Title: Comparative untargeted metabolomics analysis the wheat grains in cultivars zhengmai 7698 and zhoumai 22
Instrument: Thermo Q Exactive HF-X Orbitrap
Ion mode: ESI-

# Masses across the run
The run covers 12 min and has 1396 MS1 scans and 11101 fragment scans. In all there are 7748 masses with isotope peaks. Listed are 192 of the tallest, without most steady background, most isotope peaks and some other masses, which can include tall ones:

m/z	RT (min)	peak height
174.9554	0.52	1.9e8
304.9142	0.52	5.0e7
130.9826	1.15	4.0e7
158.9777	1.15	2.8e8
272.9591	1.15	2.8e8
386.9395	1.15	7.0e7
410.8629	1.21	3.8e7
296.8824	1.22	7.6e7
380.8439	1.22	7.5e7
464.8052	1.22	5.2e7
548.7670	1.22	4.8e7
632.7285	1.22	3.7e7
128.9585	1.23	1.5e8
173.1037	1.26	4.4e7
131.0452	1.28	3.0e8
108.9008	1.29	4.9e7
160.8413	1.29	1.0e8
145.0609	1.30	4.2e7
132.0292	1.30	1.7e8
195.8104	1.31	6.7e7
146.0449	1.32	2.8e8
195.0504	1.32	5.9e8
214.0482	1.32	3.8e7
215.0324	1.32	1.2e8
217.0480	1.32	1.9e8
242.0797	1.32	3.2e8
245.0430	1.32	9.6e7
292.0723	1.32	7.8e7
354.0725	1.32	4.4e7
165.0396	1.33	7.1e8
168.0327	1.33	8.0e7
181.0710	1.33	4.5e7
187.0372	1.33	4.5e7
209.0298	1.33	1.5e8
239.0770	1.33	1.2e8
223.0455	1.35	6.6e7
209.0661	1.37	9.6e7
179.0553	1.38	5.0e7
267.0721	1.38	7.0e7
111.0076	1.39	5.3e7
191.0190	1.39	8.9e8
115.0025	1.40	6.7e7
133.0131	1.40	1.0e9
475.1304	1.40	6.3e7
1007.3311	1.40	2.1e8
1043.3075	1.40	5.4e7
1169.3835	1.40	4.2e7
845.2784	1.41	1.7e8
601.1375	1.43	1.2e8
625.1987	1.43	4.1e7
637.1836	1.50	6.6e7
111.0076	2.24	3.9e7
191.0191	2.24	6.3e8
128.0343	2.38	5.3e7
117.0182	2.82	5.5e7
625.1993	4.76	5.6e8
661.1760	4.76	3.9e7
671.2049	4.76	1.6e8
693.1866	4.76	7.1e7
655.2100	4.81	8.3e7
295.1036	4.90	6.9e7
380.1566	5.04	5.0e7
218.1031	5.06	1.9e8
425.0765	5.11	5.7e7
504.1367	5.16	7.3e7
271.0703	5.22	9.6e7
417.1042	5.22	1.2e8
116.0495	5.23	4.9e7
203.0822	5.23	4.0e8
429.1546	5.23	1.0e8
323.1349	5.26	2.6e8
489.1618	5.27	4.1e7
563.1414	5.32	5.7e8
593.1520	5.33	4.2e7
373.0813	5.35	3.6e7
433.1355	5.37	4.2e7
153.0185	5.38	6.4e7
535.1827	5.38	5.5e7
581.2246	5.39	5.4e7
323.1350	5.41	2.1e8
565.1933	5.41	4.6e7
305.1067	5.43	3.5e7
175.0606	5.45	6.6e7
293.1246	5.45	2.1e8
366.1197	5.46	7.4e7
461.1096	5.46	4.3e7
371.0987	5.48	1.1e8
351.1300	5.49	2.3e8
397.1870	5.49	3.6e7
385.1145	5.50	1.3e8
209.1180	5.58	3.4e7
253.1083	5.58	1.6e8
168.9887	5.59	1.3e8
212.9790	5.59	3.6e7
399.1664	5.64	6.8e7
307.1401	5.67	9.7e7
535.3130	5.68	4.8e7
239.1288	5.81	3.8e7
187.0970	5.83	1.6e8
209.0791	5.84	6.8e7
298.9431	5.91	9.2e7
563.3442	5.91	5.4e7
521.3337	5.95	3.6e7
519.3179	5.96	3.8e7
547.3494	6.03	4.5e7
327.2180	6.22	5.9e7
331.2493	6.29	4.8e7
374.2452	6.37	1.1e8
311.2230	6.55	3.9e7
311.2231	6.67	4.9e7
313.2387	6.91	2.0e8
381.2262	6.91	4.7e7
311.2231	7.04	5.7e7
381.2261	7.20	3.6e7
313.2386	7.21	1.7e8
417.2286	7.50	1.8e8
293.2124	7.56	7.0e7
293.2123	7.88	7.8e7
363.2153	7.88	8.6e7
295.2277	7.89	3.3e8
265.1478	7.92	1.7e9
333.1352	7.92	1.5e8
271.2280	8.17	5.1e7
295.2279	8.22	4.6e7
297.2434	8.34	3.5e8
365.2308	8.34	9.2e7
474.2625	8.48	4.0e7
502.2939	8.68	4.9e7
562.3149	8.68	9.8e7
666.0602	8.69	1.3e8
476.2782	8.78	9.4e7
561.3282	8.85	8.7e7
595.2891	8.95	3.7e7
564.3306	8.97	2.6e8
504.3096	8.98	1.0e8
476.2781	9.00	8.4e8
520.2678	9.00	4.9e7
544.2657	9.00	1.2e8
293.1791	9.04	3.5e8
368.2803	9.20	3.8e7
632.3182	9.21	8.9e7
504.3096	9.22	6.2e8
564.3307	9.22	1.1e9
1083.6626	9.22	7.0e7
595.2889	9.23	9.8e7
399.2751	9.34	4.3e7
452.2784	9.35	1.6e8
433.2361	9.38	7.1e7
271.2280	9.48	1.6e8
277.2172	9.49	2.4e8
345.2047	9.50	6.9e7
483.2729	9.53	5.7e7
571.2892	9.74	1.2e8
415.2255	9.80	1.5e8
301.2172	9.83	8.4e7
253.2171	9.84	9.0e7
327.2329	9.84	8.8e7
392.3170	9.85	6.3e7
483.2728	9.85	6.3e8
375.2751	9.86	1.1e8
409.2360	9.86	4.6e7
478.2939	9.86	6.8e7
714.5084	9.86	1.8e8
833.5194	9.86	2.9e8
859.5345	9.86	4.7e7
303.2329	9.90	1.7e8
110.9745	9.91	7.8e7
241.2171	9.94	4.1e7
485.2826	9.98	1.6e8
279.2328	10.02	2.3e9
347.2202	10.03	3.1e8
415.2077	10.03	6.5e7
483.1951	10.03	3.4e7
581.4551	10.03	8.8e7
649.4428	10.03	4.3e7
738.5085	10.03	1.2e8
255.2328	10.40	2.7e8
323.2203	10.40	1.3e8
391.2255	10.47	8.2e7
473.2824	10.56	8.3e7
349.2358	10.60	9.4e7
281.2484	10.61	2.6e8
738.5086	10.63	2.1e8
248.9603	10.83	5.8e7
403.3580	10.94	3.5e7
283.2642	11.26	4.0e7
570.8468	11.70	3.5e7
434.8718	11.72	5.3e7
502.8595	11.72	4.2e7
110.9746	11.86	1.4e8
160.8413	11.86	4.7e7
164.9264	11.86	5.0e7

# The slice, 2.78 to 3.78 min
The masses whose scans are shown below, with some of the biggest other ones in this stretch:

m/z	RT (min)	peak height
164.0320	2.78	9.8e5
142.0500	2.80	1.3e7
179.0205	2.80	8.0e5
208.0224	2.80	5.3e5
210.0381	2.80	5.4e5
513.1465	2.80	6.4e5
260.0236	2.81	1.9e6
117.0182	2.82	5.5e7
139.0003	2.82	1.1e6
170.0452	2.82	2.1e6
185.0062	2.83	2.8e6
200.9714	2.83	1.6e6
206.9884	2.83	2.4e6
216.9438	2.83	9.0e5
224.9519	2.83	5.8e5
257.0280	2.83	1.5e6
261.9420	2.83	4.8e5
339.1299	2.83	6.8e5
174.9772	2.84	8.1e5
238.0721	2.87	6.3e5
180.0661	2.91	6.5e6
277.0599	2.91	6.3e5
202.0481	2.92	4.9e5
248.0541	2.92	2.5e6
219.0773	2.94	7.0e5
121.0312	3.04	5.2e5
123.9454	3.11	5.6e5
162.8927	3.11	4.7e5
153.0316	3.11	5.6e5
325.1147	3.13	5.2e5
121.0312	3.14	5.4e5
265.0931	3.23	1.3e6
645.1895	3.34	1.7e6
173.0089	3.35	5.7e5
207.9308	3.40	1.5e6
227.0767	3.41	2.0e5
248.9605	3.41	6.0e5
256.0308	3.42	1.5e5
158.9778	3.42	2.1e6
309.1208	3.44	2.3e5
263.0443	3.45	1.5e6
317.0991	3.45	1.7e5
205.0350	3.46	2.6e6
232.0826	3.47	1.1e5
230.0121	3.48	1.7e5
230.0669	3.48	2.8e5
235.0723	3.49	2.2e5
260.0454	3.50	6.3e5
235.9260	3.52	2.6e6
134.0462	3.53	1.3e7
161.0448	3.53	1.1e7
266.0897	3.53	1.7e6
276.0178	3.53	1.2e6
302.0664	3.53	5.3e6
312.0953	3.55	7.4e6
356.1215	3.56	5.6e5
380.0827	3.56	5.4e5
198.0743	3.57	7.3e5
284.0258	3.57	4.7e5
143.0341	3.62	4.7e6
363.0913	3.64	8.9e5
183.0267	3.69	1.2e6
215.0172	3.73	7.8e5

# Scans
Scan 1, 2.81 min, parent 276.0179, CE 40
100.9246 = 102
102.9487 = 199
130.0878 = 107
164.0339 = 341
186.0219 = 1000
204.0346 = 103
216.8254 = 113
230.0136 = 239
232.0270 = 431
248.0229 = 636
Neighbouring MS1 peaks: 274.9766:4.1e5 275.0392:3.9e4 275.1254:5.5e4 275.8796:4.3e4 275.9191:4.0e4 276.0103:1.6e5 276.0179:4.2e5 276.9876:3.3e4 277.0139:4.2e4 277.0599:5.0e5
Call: Best ion formula, uncertain: C9H10NO7S-. (p = 0.67).
Annotated peaks: 232.0270 C8H10NO5S-; 186.0219 C7H8NO3S-; 164.0339 C8H6NO3-

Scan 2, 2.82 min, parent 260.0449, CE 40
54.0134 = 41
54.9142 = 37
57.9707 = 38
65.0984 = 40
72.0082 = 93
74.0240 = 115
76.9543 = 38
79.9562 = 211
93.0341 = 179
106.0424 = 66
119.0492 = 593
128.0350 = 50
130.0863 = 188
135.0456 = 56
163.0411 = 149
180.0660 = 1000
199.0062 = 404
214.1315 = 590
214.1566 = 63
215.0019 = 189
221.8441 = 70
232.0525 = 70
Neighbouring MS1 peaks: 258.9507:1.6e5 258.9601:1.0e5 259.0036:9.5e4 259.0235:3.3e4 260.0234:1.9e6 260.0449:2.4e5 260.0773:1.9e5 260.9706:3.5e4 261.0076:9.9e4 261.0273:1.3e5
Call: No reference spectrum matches. No formula scored well. The spectrum may be mixed.

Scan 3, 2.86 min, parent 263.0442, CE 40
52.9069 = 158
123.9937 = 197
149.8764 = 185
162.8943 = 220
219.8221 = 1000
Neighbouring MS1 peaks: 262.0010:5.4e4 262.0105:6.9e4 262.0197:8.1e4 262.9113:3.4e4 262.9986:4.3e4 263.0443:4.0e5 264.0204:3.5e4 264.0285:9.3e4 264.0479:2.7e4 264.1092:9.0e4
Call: Reads as inorganic or metal-containing ion. (p = 0.65)

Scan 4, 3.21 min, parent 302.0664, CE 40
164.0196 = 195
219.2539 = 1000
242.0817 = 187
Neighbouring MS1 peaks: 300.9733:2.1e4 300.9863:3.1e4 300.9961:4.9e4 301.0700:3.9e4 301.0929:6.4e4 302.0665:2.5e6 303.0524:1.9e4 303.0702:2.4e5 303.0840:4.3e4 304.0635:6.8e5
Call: Best ion formula, uncertain: C10H13ClN5O4-. This ion alone may not settle the call.

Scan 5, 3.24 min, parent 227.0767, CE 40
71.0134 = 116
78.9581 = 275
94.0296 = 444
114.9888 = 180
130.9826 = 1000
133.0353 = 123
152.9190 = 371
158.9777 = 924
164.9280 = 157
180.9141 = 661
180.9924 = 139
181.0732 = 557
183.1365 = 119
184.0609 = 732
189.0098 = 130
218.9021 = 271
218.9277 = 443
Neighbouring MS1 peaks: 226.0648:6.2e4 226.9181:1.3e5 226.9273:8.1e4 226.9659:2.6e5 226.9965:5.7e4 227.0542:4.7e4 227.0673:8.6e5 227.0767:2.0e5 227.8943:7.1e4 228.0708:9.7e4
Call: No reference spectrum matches. No formula scored well. The spectrum may be mixed.

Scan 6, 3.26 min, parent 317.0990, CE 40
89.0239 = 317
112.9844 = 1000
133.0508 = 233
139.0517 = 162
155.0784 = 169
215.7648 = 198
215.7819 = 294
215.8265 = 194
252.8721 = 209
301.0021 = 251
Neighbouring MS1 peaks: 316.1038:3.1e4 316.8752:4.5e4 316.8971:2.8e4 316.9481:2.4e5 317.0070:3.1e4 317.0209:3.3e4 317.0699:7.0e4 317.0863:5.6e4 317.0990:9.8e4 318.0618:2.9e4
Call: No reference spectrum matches. No formula scored well. The spectrum may be mixed.

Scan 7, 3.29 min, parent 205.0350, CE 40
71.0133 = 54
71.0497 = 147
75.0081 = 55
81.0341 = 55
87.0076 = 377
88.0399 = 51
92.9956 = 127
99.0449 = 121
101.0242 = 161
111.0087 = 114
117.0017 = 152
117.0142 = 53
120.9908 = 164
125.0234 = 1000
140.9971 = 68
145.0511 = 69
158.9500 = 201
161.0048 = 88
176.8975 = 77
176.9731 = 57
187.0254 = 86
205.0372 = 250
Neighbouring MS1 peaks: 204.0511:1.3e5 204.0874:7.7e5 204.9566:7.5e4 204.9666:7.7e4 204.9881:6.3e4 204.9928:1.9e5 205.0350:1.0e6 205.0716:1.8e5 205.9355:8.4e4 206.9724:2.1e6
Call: Best ion formula, uncertain: C7H9O7-. (p = 0.82). Class: Carboxylic acids and derivatives.
Annotated peaks: 125.0234 C6H5O3-; 111.0087 C5H3O3-; 101.0242 C4H5O3-; 99.0449 C5H7O2-; 87.0076 C3H3O3-; 81.0341 C5H5O-; 75.0081 C2H3O3-; 71.0497 C4H7O-; 71.0133 C3H3O2-

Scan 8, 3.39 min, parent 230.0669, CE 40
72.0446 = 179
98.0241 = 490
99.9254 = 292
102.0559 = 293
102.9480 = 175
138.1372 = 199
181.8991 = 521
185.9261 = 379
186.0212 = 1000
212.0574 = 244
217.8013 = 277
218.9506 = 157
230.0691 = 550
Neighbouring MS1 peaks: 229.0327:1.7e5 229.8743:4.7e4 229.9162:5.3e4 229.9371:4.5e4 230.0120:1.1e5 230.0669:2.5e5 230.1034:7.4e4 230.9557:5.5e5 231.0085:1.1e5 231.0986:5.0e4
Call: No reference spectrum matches. No formula scored well. Mass differences fit C5H8O4 to 98.0241. The spectrum may be mixed.

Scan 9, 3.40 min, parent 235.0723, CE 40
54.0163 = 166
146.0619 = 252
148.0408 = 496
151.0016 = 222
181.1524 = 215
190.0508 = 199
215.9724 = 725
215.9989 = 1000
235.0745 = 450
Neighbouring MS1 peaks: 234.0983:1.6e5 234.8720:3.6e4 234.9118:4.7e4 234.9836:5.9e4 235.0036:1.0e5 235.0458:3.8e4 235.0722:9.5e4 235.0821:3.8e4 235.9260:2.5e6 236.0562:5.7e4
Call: Best ion formula, uncertain: C11H11N2O4-. Some main peaks are unassigned, so the spectrum may be mixed. The spectrum may be mixed.

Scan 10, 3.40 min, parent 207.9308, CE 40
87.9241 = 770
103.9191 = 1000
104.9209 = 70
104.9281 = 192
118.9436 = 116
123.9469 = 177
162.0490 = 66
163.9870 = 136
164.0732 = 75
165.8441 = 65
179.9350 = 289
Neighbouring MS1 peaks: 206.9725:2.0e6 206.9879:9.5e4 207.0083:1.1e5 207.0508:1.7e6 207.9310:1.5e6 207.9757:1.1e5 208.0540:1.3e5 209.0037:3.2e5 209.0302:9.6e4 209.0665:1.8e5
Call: Reads as inorganic or metal-containing ion. (p = 0.80)

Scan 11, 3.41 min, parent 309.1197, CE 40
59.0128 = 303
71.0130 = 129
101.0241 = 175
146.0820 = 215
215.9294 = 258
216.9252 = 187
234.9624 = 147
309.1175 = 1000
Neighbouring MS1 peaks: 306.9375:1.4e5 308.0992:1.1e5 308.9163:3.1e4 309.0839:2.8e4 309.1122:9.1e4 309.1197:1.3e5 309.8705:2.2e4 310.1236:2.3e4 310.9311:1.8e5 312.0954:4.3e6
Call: Best ion formula, uncertain: C12H21O9-. This scan alone may not settle the call. The spectrum may be mixed.

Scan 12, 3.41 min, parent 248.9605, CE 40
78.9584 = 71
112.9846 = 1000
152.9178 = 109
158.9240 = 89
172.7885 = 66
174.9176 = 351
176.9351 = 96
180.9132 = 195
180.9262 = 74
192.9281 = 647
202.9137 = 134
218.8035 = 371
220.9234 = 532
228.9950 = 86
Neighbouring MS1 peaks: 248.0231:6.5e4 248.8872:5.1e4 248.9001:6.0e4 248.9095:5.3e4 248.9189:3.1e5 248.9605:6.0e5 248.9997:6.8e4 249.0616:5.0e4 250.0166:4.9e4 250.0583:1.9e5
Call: Reads as inorganic or metal-containing ion. (p = 0.80) The spectrum may be mixed.

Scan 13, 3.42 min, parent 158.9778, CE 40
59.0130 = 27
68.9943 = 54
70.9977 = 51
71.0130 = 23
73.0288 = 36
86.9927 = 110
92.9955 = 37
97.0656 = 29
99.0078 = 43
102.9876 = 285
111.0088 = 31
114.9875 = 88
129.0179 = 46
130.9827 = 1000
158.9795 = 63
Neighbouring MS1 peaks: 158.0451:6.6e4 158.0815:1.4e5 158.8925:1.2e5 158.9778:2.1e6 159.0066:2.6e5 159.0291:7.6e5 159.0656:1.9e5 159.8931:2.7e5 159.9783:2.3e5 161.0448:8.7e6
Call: Reads as magnesium adduct ion (MgC3H3O6-). (p = 0.86)

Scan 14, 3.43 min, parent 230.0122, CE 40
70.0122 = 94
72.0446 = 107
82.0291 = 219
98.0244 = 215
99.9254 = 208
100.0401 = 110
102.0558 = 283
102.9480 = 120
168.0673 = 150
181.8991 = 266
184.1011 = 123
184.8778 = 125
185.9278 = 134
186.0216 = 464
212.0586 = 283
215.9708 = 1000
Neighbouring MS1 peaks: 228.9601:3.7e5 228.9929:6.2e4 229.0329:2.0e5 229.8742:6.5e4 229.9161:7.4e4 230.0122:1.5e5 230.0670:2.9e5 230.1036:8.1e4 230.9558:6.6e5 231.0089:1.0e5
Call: Reads as inorganic or metal-containing ion. This scan alone may not settle the call. (p = 0.78) The spectrum may be mixed.

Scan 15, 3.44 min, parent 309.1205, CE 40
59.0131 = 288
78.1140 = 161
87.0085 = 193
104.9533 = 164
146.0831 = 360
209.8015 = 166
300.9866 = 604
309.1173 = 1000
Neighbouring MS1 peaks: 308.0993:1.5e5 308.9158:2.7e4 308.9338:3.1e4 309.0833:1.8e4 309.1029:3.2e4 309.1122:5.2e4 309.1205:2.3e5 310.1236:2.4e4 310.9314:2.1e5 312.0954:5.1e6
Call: Best ion formula, uncertain: C12H21O9-. This scan alone may not settle the call.

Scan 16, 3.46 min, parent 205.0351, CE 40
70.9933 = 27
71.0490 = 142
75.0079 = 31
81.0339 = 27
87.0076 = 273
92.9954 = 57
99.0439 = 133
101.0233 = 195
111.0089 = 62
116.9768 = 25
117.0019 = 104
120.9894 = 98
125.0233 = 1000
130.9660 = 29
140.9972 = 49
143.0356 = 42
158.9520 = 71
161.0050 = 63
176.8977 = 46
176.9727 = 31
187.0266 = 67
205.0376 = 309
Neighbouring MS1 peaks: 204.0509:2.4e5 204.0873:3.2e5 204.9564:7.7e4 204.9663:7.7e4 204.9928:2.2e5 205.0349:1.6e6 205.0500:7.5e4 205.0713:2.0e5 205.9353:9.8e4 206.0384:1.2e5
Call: Ion formula C7H9O7-; adduct and structure open. (p = 1.00). Class: Carboxylic acids and derivatives.
Annotated peaks: 125.0233 C6H5O3-; 111.0089 C5H3O3-; 101.0233 C4H5O3-; 99.0439 C5H7O2-; 87.0076 C3H3O3-; 71.0490 C4H7O-

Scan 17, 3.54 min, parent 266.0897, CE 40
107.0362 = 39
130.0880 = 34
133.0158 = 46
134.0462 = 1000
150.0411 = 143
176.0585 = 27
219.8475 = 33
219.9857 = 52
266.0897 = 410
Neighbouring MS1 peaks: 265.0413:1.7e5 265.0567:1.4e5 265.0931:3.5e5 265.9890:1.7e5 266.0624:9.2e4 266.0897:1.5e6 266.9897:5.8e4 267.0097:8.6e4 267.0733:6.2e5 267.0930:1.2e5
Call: This mass peaks at the same time as that of scan 4, and the two masses fit one molecule, C10H13N5O4, as [M+Cl]- there and [M-H]- here. [M-H]- of C10H13N5O4; probably Adenosine, Nc1ncnc2c1ncn2C1OC(CO)C(O)C1O or a near isomer. (p = 0.70). Class: Purine nucleosides.
Candidates for C10H13N5O4 [M-H]-, with the chance of each: Adenosine, Nc1ncnc2c1ncn2C1OC(CO)C(O)C1O: 0.25; Nc1nncc2c1ncn2C1OC(CO)C(O)C1O: 0.03; not listed: 0.72
Annotated peaks: 266.0897 C10H12N5O4- precursor; 150.0411 C5H4N5O-; 134.0462 C5H4N5-

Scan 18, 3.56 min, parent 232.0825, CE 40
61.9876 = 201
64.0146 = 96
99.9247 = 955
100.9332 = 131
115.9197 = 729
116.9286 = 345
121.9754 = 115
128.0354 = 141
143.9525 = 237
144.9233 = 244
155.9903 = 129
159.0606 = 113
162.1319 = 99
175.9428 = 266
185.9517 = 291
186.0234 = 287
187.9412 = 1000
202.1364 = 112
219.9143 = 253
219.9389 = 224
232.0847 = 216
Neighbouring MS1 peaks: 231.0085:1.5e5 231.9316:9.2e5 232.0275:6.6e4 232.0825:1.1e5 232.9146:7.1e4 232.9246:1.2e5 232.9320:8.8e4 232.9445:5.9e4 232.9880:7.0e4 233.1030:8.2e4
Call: Reads as inorganic or metal-containing ion. (p = 0.80) The spectrum may be mixed.

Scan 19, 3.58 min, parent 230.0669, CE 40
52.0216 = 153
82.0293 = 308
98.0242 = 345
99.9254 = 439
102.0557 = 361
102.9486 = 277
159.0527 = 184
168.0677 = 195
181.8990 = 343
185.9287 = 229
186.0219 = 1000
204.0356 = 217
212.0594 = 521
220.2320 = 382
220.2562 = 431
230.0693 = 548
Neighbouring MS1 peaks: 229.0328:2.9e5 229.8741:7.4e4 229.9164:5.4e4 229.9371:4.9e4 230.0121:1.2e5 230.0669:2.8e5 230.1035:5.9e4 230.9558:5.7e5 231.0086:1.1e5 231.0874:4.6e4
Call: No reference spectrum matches. No formula scored well. Mass differences fit C5H8O4 to 98.0242. The spectrum may be mixed.

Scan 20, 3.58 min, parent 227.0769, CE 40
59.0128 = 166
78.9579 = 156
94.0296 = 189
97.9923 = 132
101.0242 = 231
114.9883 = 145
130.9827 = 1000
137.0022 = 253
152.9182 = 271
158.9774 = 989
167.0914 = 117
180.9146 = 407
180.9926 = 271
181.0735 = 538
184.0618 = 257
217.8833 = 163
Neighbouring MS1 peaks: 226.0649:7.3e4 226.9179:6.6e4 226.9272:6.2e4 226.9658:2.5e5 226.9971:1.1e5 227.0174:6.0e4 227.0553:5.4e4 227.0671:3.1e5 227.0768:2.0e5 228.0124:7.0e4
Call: Reads as metal adduct ion. (p = 0.51) The spectrum may be mixed.

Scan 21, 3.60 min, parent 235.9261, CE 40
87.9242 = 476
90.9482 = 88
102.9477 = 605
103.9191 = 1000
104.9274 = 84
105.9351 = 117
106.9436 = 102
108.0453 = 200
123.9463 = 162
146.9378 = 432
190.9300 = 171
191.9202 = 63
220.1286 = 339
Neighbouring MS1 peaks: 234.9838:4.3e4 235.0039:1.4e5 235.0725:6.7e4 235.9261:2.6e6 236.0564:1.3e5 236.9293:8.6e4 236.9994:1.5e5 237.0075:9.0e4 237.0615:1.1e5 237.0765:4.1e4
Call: Reads as inorganic or metal-containing ion. (p = 0.80)

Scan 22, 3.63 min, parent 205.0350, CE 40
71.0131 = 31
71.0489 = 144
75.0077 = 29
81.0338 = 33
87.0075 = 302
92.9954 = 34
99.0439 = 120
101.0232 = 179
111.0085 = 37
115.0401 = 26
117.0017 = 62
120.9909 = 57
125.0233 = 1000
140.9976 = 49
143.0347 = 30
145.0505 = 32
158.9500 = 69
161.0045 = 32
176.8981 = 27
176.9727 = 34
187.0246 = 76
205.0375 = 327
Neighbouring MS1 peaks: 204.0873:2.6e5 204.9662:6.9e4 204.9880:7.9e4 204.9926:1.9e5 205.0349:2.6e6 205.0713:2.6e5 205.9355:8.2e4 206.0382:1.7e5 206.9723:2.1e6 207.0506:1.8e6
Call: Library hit: 2-methylcitrate; C7H10O7; [M-H]-; CC(C(=O)O)C(O)(CC(=O)O)C(=O)O. Compound class: Organic acids and derivatives / Carboxylic acids and derivatives.
Annotated peaks: 143.0347 C6H7O4-; 125.0233 C6H5O3-; 101.0232 C4H5O3-; 99.0439 C5H7O2-; 87.0075 C3H3O3-; 81.0338 C5H5O-; 71.0489 C4H7O-

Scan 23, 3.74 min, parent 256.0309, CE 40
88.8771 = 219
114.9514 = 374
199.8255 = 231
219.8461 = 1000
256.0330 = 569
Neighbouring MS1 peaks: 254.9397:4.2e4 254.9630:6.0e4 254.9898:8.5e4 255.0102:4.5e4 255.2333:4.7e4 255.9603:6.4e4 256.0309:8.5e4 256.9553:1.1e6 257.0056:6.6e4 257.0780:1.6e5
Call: Reads as inorganic or metal-containing ion. (p = 0.65) The spectrum may be mixed.

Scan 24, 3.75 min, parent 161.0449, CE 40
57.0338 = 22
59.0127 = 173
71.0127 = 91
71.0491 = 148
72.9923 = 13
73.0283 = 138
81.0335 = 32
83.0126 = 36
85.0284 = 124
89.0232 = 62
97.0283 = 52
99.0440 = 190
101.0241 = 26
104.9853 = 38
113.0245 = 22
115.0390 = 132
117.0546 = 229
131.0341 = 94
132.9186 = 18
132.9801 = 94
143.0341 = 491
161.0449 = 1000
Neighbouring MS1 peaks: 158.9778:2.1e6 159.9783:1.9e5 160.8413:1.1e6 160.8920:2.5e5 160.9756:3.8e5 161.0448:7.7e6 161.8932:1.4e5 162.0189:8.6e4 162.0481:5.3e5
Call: Ion formula C6H9O5-; adduct and structure open. (p = 1.00). Class: Fatty Acyls.
Annotated peaks: 161.0449 C6H9O5- precursor; 143.0341 C6H7O4-; 131.0341 C5H7O4-; 117.0546 C5H9O3-; 115.0390 C5H7O3-; 113.0245 C5H5O3-; 101.0241 C4H5O3-; 99.0440 C5H7O2-; 97.0283 C5H5O2-; 89.0232 C3H5O3-; 85.0284 C4H5O2-; 83.0126 C4H3O2-; 81.0335 C5H5O-; 73.0283 C3H5O2-; 71.0491 C4H7O-; 71.0127 C3H3O2-; 59.0127 C2H3O2-; 57.0338 C3H5O-

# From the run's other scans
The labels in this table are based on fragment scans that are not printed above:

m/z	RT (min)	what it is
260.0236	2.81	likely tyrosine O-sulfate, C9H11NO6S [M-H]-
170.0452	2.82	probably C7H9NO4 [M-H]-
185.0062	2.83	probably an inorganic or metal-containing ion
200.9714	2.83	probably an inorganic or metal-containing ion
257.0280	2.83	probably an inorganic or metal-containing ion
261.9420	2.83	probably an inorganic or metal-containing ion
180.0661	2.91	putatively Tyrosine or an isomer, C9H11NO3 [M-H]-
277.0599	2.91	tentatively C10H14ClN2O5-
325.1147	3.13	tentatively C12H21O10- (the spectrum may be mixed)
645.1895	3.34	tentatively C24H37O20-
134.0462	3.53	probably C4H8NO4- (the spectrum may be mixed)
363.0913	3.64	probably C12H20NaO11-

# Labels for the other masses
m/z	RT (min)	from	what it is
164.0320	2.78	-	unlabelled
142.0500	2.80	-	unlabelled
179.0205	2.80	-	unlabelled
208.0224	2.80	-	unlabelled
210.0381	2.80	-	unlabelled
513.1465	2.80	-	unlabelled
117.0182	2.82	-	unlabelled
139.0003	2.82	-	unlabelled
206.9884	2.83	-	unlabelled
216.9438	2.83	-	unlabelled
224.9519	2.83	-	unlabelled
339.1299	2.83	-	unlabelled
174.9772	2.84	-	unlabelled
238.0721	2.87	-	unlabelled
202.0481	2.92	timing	probably [M+Na-2H]- of the molecule that gives 180.0661 (putatively Tyrosine or an isomer)
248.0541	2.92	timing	probably [M-H+HCOONa]- of the molecule that gives 180.0661 (putatively Tyrosine or an isomer)
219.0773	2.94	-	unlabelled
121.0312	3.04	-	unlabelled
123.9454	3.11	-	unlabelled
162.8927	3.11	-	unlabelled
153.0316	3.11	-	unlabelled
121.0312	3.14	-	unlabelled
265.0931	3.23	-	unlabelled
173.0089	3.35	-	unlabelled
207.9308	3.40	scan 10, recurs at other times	probably an inorganic or metal-containing ion (perhaps background, or a peak's tail)
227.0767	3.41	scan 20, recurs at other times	probably a metal adduct ion (perhaps background, or a peak's tail)
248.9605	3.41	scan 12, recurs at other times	probably an inorganic or metal-containing ion (perhaps background, or a peak's tail)
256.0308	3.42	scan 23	probably an inorganic or metal-containing ion
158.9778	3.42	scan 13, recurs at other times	probably a magnesium adduct ion (perhaps background, or a peak's tail)
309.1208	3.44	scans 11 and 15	tentatively C12H21O9- (the spectrum may be mixed)
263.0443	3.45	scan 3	probably an inorganic or metal-containing ion
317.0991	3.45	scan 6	unlabelled
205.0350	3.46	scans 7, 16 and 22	putatively 2-methylcitrate, C7H10O7 [M-H]-
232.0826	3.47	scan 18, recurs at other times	probably an inorganic or metal-containing ion (perhaps background, or a peak's tail)
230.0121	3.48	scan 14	probably an inorganic or metal-containing ion
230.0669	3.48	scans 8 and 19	unlabelled
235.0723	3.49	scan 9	tentatively C11H11N2O4- (the spectrum may be mixed)
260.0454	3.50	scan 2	unlabelled
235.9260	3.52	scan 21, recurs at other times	probably an inorganic or metal-containing ion (perhaps background, or a peak's tail)
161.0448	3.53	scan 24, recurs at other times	C6H9O5- (perhaps background, or a peak's tail)
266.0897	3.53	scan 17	likely Adenosine or an isomer, C10H13N5O4 [M-H]-
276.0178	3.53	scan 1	tentatively C9H10NO7S-
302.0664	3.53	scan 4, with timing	probably [M+Cl]- of the molecule that gives 266.0897 (likely Adenosine or an isomer)
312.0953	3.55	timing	probably [M+HCOO]- of the molecule that gives 266.0897 (likely Adenosine or an isomer)
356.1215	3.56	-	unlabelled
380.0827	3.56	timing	probably [M+CF3COO]- of the molecule that gives 266.0897 (likely Adenosine or an isomer)
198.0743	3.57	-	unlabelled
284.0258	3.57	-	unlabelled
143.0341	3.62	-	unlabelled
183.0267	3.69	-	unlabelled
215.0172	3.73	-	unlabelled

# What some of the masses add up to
- At 2.91 min, 3 masses probably come from one molecule, putatively Tyrosine or an isomer (C9H11NO3): 180.0661 [M-H]-, 202.0481 [M+Na-2H]- and 248.0541 [M-H+HCOONa]-.
- At 3.53 min, 4 masses probably come from one molecule, likely Adenosine or an isomer (C10H13N5O4): 266.0897 [M-H]-, 312.0953 [M+HCOO]-, 302.0664 [M+Cl]- and 380.0827 [M+CF3COO]-.